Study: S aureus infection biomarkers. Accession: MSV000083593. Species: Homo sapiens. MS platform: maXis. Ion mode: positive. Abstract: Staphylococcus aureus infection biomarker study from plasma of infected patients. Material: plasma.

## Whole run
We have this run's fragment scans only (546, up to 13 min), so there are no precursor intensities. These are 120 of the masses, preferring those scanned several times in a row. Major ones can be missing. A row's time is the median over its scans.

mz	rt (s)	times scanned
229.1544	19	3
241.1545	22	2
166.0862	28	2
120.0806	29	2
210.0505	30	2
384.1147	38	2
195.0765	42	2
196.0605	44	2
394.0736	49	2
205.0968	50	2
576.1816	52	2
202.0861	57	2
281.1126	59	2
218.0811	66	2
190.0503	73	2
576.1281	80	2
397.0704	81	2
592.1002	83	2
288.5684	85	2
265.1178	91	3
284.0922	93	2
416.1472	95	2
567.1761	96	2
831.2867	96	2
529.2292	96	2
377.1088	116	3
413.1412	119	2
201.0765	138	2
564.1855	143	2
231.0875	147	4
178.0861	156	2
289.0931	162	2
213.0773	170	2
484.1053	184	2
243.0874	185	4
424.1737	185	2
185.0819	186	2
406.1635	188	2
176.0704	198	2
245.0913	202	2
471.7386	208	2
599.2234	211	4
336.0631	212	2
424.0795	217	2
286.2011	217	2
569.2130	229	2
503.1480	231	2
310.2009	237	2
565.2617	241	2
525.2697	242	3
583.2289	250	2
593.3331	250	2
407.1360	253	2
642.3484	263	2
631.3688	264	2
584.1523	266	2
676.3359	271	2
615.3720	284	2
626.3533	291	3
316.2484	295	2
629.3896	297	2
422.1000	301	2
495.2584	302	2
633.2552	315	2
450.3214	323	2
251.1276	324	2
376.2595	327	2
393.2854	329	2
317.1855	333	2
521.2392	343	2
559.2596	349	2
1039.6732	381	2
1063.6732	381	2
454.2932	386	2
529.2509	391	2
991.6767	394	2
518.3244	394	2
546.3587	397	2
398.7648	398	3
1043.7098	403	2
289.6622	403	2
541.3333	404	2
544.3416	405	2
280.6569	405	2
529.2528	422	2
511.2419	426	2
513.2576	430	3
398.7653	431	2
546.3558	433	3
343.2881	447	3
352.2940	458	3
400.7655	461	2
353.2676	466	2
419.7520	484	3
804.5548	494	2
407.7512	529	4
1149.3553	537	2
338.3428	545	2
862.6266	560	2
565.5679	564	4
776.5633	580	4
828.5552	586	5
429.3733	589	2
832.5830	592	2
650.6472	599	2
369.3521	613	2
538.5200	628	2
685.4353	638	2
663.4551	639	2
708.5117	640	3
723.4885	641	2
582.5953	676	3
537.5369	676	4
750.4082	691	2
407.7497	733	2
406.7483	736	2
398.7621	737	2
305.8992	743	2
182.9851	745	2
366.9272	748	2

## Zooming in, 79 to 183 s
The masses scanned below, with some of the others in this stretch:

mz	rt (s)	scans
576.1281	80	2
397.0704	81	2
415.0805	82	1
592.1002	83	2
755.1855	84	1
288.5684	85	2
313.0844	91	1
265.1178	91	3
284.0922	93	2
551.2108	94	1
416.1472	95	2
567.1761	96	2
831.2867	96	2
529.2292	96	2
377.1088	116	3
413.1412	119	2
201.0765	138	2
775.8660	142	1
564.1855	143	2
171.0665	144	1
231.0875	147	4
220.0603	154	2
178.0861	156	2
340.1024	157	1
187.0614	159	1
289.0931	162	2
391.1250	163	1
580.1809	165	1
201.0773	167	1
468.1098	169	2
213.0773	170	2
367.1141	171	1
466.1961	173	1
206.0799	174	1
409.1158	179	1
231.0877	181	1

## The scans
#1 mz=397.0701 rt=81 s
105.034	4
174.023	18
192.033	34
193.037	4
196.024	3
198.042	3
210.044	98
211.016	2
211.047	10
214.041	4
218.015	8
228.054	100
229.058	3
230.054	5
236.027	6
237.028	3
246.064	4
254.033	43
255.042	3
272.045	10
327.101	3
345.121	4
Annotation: Tentative formulas, best first: C16H17N2O8S+ 0.36. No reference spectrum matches.

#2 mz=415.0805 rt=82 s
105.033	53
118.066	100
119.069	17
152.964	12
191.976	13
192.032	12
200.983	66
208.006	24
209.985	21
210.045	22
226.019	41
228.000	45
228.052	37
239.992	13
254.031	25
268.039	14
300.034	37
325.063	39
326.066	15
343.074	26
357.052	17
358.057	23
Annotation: By mass alone: 118.066 C8H8N+. No formula scored well. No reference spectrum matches.

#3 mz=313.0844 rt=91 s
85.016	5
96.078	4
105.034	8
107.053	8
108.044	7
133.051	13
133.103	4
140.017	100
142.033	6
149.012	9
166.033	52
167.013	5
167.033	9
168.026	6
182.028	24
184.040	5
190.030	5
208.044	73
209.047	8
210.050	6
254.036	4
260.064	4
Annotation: [M+H]+ of C13H16N2O5S, probably Acetaminophen mercapturate, CC(=O)Nc1ccc(O)c(SCC(NC(C)=O)C(=O)O)c1. Likely class: Carboxylic acids and derivatives.
Candidates for C13H16N2O5S [M+H]+, with the chance of each:
  Acetaminophen mercapturate, CC(=O)Nc1ccc(O)c(SCC(NC(C)=O)C(=O)O)c1 77%
  other 23%
Peaks:
  208.044: C10H10NO2S+
  184.040: C11H6NO2+
  182.028: C8H8NO2S+ (*Sc1cc(NC(C)=O)ccc1O)
  166.033: C8H8NOS+
  142.033: C6H8NOS+
  140.017: C6H6NOS+
  133.051: C5H9O4+
  108.044: C6H6NO+
  107.053: C4H11OS+
  105.034: C7H5O+

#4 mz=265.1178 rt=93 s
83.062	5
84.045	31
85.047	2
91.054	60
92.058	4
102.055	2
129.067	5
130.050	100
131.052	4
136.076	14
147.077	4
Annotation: Putatively Phenylacetylglutamine (C13H16N2O4, [M+H]+): NC(=O)CCC(NC(=O)Cc1ccccc1)C(=O)O. Belongs to Carboxylic acids and derivatives.
Peaks:
  147.077: C5H11N2O3+ (*NC(CCC(N)=O)C(=O)O)
  136.076: C8H10NO+ (*NC(=O)Cc1ccccc1)
  130.050: C5H8NO3+ (*C(CCC(N)=O)C(=O)O)
  129.067: C5H9N2O2+
  102.055: C4H8NO2+
  91.054: C7H7+ benzyl/tropylium
  84.045: C4H6NO+

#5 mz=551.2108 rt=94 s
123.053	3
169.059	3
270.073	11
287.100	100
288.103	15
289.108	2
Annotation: Elutes with scan 4, and the two masses fit one molecule, C13H16N2O4, as [M+H]+ there and [2M+Na]+ here. That would make the ion C26H32N4NaO8+.

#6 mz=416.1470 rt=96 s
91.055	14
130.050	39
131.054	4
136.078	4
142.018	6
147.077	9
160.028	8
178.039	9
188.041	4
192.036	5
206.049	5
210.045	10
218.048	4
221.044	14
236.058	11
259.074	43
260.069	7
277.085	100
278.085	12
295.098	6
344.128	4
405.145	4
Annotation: By mass alone: 130.050 C5H8NO3+, 91.055 C7H7+. No formula scored well. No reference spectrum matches.

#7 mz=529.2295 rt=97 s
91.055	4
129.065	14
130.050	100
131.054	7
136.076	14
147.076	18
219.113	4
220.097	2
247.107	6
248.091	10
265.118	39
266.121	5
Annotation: Ion formula C26H33N4O8+; adduct and structure open. Likely class: Carboxylic acids and derivatives.
Peaks:
  265.118: C13H17N2O4+
  248.091: C13H14NO4+
  247.107: C13H15N2O3+
  147.076: C5H11N2O3+
  136.076: C8H10NO+
  130.050: C5H8NO3+
  129.065: C5H9N2O2+

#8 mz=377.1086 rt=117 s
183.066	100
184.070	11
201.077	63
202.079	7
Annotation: Ion C16H17N4O7+, likely [M+H]+ of C16H16N4O7; structure open.
Candidates for C16H16N4O7 [M+H]+, with the chance of each:
  O=C(O)C1OC(OCc2nnc3c4ccccc4cnn23)C(O)C(O)C1O (in silico) 21%
  other 79%
Peaks:
  201.077: C10H9N4O+

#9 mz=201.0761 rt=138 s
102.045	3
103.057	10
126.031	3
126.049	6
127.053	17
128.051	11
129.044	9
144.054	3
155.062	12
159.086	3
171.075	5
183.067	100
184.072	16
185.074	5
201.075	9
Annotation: Tentative formulas, best first: C10H9N4O+ 0.19. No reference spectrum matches.

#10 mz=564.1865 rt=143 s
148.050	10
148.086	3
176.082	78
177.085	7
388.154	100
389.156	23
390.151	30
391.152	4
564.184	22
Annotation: Ion C25H31ClN5O8+, likely [M+H]+ of C25H30ClN5O8; structure open. Likely class: Diazinanes.
Candidates for C25H30ClN5O8 [M+H]+, with the chance of each:
  O=C(O)C1OC(Oc2ccc(N3CCN(CCCn4nc5ccccn5c4=O)CC3)cc2Cl)C(O)C(O)C1O (in silico) 21%
  other 79%
Peaks:
  564.184: C25H31ClN5O8+ precursor
  388.154: C19H23ClN5O2+
  176.082: C9H10N3O+
  148.050: C7H6N3O+

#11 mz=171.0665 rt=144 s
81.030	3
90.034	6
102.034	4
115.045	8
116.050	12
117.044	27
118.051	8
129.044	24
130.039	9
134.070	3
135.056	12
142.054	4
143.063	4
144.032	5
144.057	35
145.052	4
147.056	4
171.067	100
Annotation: Ion C9H7N4+, likely [M+H]+ of C9H6N4; structure open.
Candidates for C9H6N4 [M+H]+, with the chance of each:
  1H-imidazo[4,5-b]quinoxaline, c1ccc2nc3[nH]cnc3nc2c1 10%
  [1,2,4]triazolo[3,4-a]phthalazine, c1ccc2c(c1)cnn1cnnc21 6%
  5H-[1,2,4]triazino[5,6-b]indole, c1ccc2c(c1)[nH]c1ncnnc12 4%
  other 80%
Peaks:
  171.067: C9H7N4+ precursor
  145.052: C7H5N4+ (loss of C2H2)
  144.057: C8H6N3+ (loss of HCN)
  130.039: C7H4N3+ (loss of C2H3N)
  129.044: C8H5N2+ (loss of CH2N2)
  117.044: C7H5N2+ (loss of C2H2N2)
  116.050: C8H6N+ (loss of CHN3)
  102.034: C7H4N+ (loss of C2H3N3)
  90.034: C6H4N+ (loss of C3H3N3)

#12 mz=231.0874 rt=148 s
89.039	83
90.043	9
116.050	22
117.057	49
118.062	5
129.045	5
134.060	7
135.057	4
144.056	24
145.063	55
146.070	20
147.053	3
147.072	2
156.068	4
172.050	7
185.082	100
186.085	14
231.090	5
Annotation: [M+H]+ of C11H10N4O2; a weak lead is Hydralazine pyruvate hydrazone, CC(=NNc1nncc2ccccc12)C(=O)O or something close to it. Likely class: Diazines.
Candidates for C11H10N4O2 [M+H]+, with the chance of each:
  Hydralazine pyruvate hydrazone, CC(=NNc1nncc2ccccc12)C(=O)O 36%
  other 64%
Peaks:
  231.090: C11H11N4O2+ precursor
  185.082: C10H9N4+ (loss of CH2O2)
  172.050: C9H6N3O+ (loss of C2H5NO)
  145.063: C8H7N3+•
  144.056: C8H6N3+ (loss of C3H5NO2)
  134.060: C8H8NO+ (loss of C3H3N3O)
  129.045: C8H5N2+
  117.057: C8H7N+•
  116.050: C8H6N+
  89.039: C7H5+

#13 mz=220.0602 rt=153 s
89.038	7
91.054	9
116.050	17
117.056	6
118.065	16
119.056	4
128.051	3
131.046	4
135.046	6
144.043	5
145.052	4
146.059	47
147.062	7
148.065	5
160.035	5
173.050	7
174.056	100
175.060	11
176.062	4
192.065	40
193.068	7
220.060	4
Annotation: Ion C11H10NO4+, likely [M+H]+ of C11H9NO4; structure open.
Candidates for C11H9NO4 [M+H]+, with the chance of each:
  4-hydroxy-8-methoxyquinoline-2-carboxylic acid, COc1cccc2c(O)cc(C(=O)O)nc12 40%
  2-(8-hydroxy-4-oxo-1H-quinolin-2-yl)acetic acid, O=C(O)Cc1cc(=O)c2cccc(O)c2[nH]1 4%
  other 56%
Peaks:
  220.060: C11H10NO4+ precursor
  192.065: C10H10NO3+ (loss of CO)
  174.056: C10H8NO2+ (loss of CH2O2)
  146.059: C9H8NO+ (loss of C2H2O3)
  144.043: C9H6NO+ (loss of C2H4O3)
  118.065: C8H8N+
  116.050: C8H6N+
  91.054: C7H7+
  89.038: C7H5+

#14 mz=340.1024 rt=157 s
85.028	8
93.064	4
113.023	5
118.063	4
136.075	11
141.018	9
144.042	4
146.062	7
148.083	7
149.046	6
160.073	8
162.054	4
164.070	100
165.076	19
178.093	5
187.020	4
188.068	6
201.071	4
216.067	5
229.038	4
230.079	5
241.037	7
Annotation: Ion C15H18NO8+, likely [M+H]+ of C15H17NO8; structure open. Likely class: Organooxygen compounds.
Peaks:
  216.067: C12H10NO3+
  164.070: C9H10NO2+
  162.054: C9H8NO2+
  141.018: C6H5O4+
  136.075: C8H10NO+
  113.023: C5H5O3+
  85.028: C4H5O2+

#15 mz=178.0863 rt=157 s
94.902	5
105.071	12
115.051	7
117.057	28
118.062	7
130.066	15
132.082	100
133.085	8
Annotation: Ion C10H12NO2+, likely [M+H]+ of C10H11NO2; structure open.
Candidates for C10H11NO2 [M+H]+, with the chance of each:
  1,2,3,4-tetrahydroquinoline-2-carboxylic acid, O=C(O)C1CCc2ccccc2N1 44%
  1,2,3,4-tetrahydroquinolin-2-yl formate, O=COC1CCc2ccccc2N1 4%
  other 52%
Peaks:
  132.082: C9H10N+ (loss of CH2O2)
  130.066: C9H8N+ (loss of CH4O2)
  117.057: C8H7N+•
  105.071: C8H9+ (loss of C2H3NO2)

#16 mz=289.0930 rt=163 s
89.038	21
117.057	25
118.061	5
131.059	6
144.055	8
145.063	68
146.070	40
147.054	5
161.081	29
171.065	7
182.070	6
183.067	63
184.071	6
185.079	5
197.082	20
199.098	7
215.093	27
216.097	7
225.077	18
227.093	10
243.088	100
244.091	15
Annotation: Tentatively 2-(phthalazin-1-ylhydrazinylidene)pentanedioic acid, O=C(O)CCC(=NNc1nncc2ccccc12)C(=O)O (C13H12N4O4, [M+H]+).
Candidates for C13H12N4O4 [M+H]+, with the chance of each:
  2-(phthalazin-1-ylhydrazinylidene)pentanedioic acid, O=C(O)CCC(=NNc1nncc2ccccc12)C(=O)O 50%
  other 50%
Peaks:
  243.088: C12H11N4O2+ (loss of CH2O2)
  227.093: C12H11N4O+ (loss of CH2O3)
  225.077: C12H9N4O+ (loss of CH2O2 + H2O)
  215.093: C11H11N4O+ (loss of C2H2O3)
  199.098: C11H11N4+ (loss of C2H2O4)
  183.067: C10H7N4+
  182.070: C11H8N3+
  146.070: C8H8N3+
  145.063: C8H7N3+•
  144.055: C8H6N3+
  131.059: C8H7N2+
  117.057: C8H7N+•
  89.038: C7H5+

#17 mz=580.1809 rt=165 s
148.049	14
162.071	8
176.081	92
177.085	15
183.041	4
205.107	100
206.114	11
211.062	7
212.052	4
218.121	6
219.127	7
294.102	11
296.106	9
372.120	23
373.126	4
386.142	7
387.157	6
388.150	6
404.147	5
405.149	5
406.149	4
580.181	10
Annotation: Ion C25H31ClN5O9+, likely [M+H]+ of C25H30ClN5O9; structure open.
Peaks:
  580.181: C25H31ClN5O9+ precursor
  219.127: C10H20ClN2O+
  212.052: C4H10N3O7+
  206.114: C7H16N3O4+
  183.041: C6H12ClO4+
  176.081: C9H10N3O+

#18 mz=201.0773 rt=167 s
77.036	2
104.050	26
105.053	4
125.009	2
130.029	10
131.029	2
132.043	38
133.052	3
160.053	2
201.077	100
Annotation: Tentative formulas, best first: C10H9N4O+ 0.85. If right, neutral C10H8N4O, [M+H]+. Under C10H9N4O+: peaks explained: 132.043 C8H6NO+, 104.050 C7H6N+. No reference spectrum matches.

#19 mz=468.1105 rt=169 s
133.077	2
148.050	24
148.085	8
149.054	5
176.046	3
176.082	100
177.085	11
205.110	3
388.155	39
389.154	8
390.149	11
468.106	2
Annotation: Ion C19H23ClN5O5S+, likely [M+H]+ of C19H22ClN5O5S; structure open. Likely class: Diazinanes.
Candidates for C19H22ClN5O5S [M+H]+, with the chance of each:
  O=c1n(CCCN2CCN(c3ccc(OS(=O)(=O)O)c(Cl)c3)CC2)nc2ccccn12 (in silico) 14%
  O=c1n(CCCN2CCN(c3ccc(Cl)c(OS(=O)(=O)O)c3)CC2)nc2ccccn12 (in silico) 8%
  other 78%
Peaks:
  468.106: C19H23ClN5O5S+ precursor
  388.155: C19H23ClN5O2+ (loss of SO3)
  176.082: C9H10N3O+
  148.050: C7H6N3O+

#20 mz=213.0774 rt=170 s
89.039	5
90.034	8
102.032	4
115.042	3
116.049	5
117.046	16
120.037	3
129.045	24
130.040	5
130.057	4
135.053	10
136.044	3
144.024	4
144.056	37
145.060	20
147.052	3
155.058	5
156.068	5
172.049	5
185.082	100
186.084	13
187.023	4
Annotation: Ion C11H9N4O+, likely [M+H]+ of C11H8N4O; structure open.
Candidates for C11H8N4O [M+H]+, with the chance of each:
  3-methyl-[1,2,4]triazino[3,4-a]phthalazin-4-one, Cc1nnc2c3ccccc3cnn2c1=O 21%
  3-methyl-[1,2,4]triazino[4,3-c]quinazolin-4-one, Cc1nnc2c3ccccc3ncn2c1=O 4%
  other 75%
Peaks:
  185.082: C10H9N4+ (loss of CO)
  144.056: C8H6N3+ (loss of C3H3NO)
  130.040: C7H4N3+ (loss of C4H5NO)
  129.045: C8H5N2+ (loss of C3H4N2O)
  116.049: C8H6N+ (loss of C3H3N3O)
  90.034: C6H4N+
  89.039: C7H5+

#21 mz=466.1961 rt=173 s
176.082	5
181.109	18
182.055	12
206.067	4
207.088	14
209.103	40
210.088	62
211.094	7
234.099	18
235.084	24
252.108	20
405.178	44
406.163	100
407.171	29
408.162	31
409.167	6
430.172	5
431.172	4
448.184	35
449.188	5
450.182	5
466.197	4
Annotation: Precursor loses H2O to 448.184. Tentative formulas, best first: C22H29FN3O7+ 0.10. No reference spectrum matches.

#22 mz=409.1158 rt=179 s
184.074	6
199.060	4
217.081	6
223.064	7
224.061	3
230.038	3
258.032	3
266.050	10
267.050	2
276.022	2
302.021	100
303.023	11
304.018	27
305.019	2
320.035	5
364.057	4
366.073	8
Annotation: Ion formula probably C19H22ClN2O6+. Some main peaks are unassigned, so the spectrum may be mixed.

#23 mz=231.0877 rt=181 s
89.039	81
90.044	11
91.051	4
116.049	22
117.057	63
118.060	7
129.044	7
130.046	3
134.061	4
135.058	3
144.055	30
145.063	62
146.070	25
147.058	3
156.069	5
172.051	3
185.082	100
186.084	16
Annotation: [M+H]+ of C11H10N4O2; a weak lead is Hydralazine pyruvate hydrazone, CC(=NNc1nncc2ccccc12)C(=O)O or something close to it. Likely class: Diazines.
Candidates for C11H10N4O2 [M+H]+, with the chance of each:
  Hydralazine pyruvate hydrazone, CC(=NNc1nncc2ccccc12)C(=O)O 39%
  other 61%
Peaks:
  185.082: C10H9N4+ (loss of CH2O2)
  146.070: C8H8N3+ (loss of C3H3NO2)
  145.063: C8H7N3+•
  144.055: C8H6N3+ (loss of C3H5NO2)
  134.061: C8H8NO+ (loss of C3H3N3O)
  129.044: C8H5N2+
  117.057: C8H7N+•
  116.049: C8H6N+
  89.039: C7H5+

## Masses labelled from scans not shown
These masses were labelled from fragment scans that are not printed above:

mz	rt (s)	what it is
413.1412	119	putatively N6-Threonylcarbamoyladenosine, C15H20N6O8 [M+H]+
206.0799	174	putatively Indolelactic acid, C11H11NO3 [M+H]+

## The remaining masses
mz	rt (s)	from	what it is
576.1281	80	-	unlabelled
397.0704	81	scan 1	unlabelled
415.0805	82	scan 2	unlabelled
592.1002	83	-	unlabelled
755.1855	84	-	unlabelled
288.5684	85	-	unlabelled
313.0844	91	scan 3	likely Acetaminophen mercapturate, C13H16N2O5S [M+H]+
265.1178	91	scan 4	putatively Phenylacetylglutamine, C13H16N2O4 [M+H]+
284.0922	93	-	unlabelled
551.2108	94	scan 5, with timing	probably [2M+Na]+ of the molecule that gives 265.1178 (putatively Phenylacetylglutamine)
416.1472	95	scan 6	unlabelled
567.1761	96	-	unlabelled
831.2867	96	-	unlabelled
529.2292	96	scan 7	C26H33N4O8+
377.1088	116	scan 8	probably C16H16N4O7 [M+H]+
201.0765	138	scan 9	unlabelled
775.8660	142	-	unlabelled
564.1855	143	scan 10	probably C25H30ClN5O8 [M+H]+
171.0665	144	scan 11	probably C9H6N4 [M+H]+
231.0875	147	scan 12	tentatively Hydralazine pyruvate hydrazone or an isomer, C11H10N4O2 [M+H]+
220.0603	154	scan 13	probably C11H9NO4 [M+H]+
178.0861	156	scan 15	probably C10H11NO2 [M+H]+
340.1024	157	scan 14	probably C15H17NO8 [M+H]+
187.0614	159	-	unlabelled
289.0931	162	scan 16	tentatively 2-(phthalazin-1-ylhydrazinylidene)pentanedioic acid, C13H12N4O4 [M+H]+
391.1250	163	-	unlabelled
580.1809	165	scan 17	probably C25H30ClN5O9 [M+H]+
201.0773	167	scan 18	unlabelled
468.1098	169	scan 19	probably C19H22ClN5O5S [M+H]+
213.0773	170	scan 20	probably C11H8N4O [M+H]+
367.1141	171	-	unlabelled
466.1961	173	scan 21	unlabelled
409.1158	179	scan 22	tentatively C19H22ClN2O6+ (the spectrum may be mixed)
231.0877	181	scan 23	tentatively Hydralazine pyruvate hydrazone or an isomer, C11H10N4O2 [M+H]+

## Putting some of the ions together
- At 91 s, 2 masses probably come from one molecule, putatively Phenylacetylglutamine (C13H16N2O4): 265.1178 [M+H]+ and 551.2108 [2M+Na]+.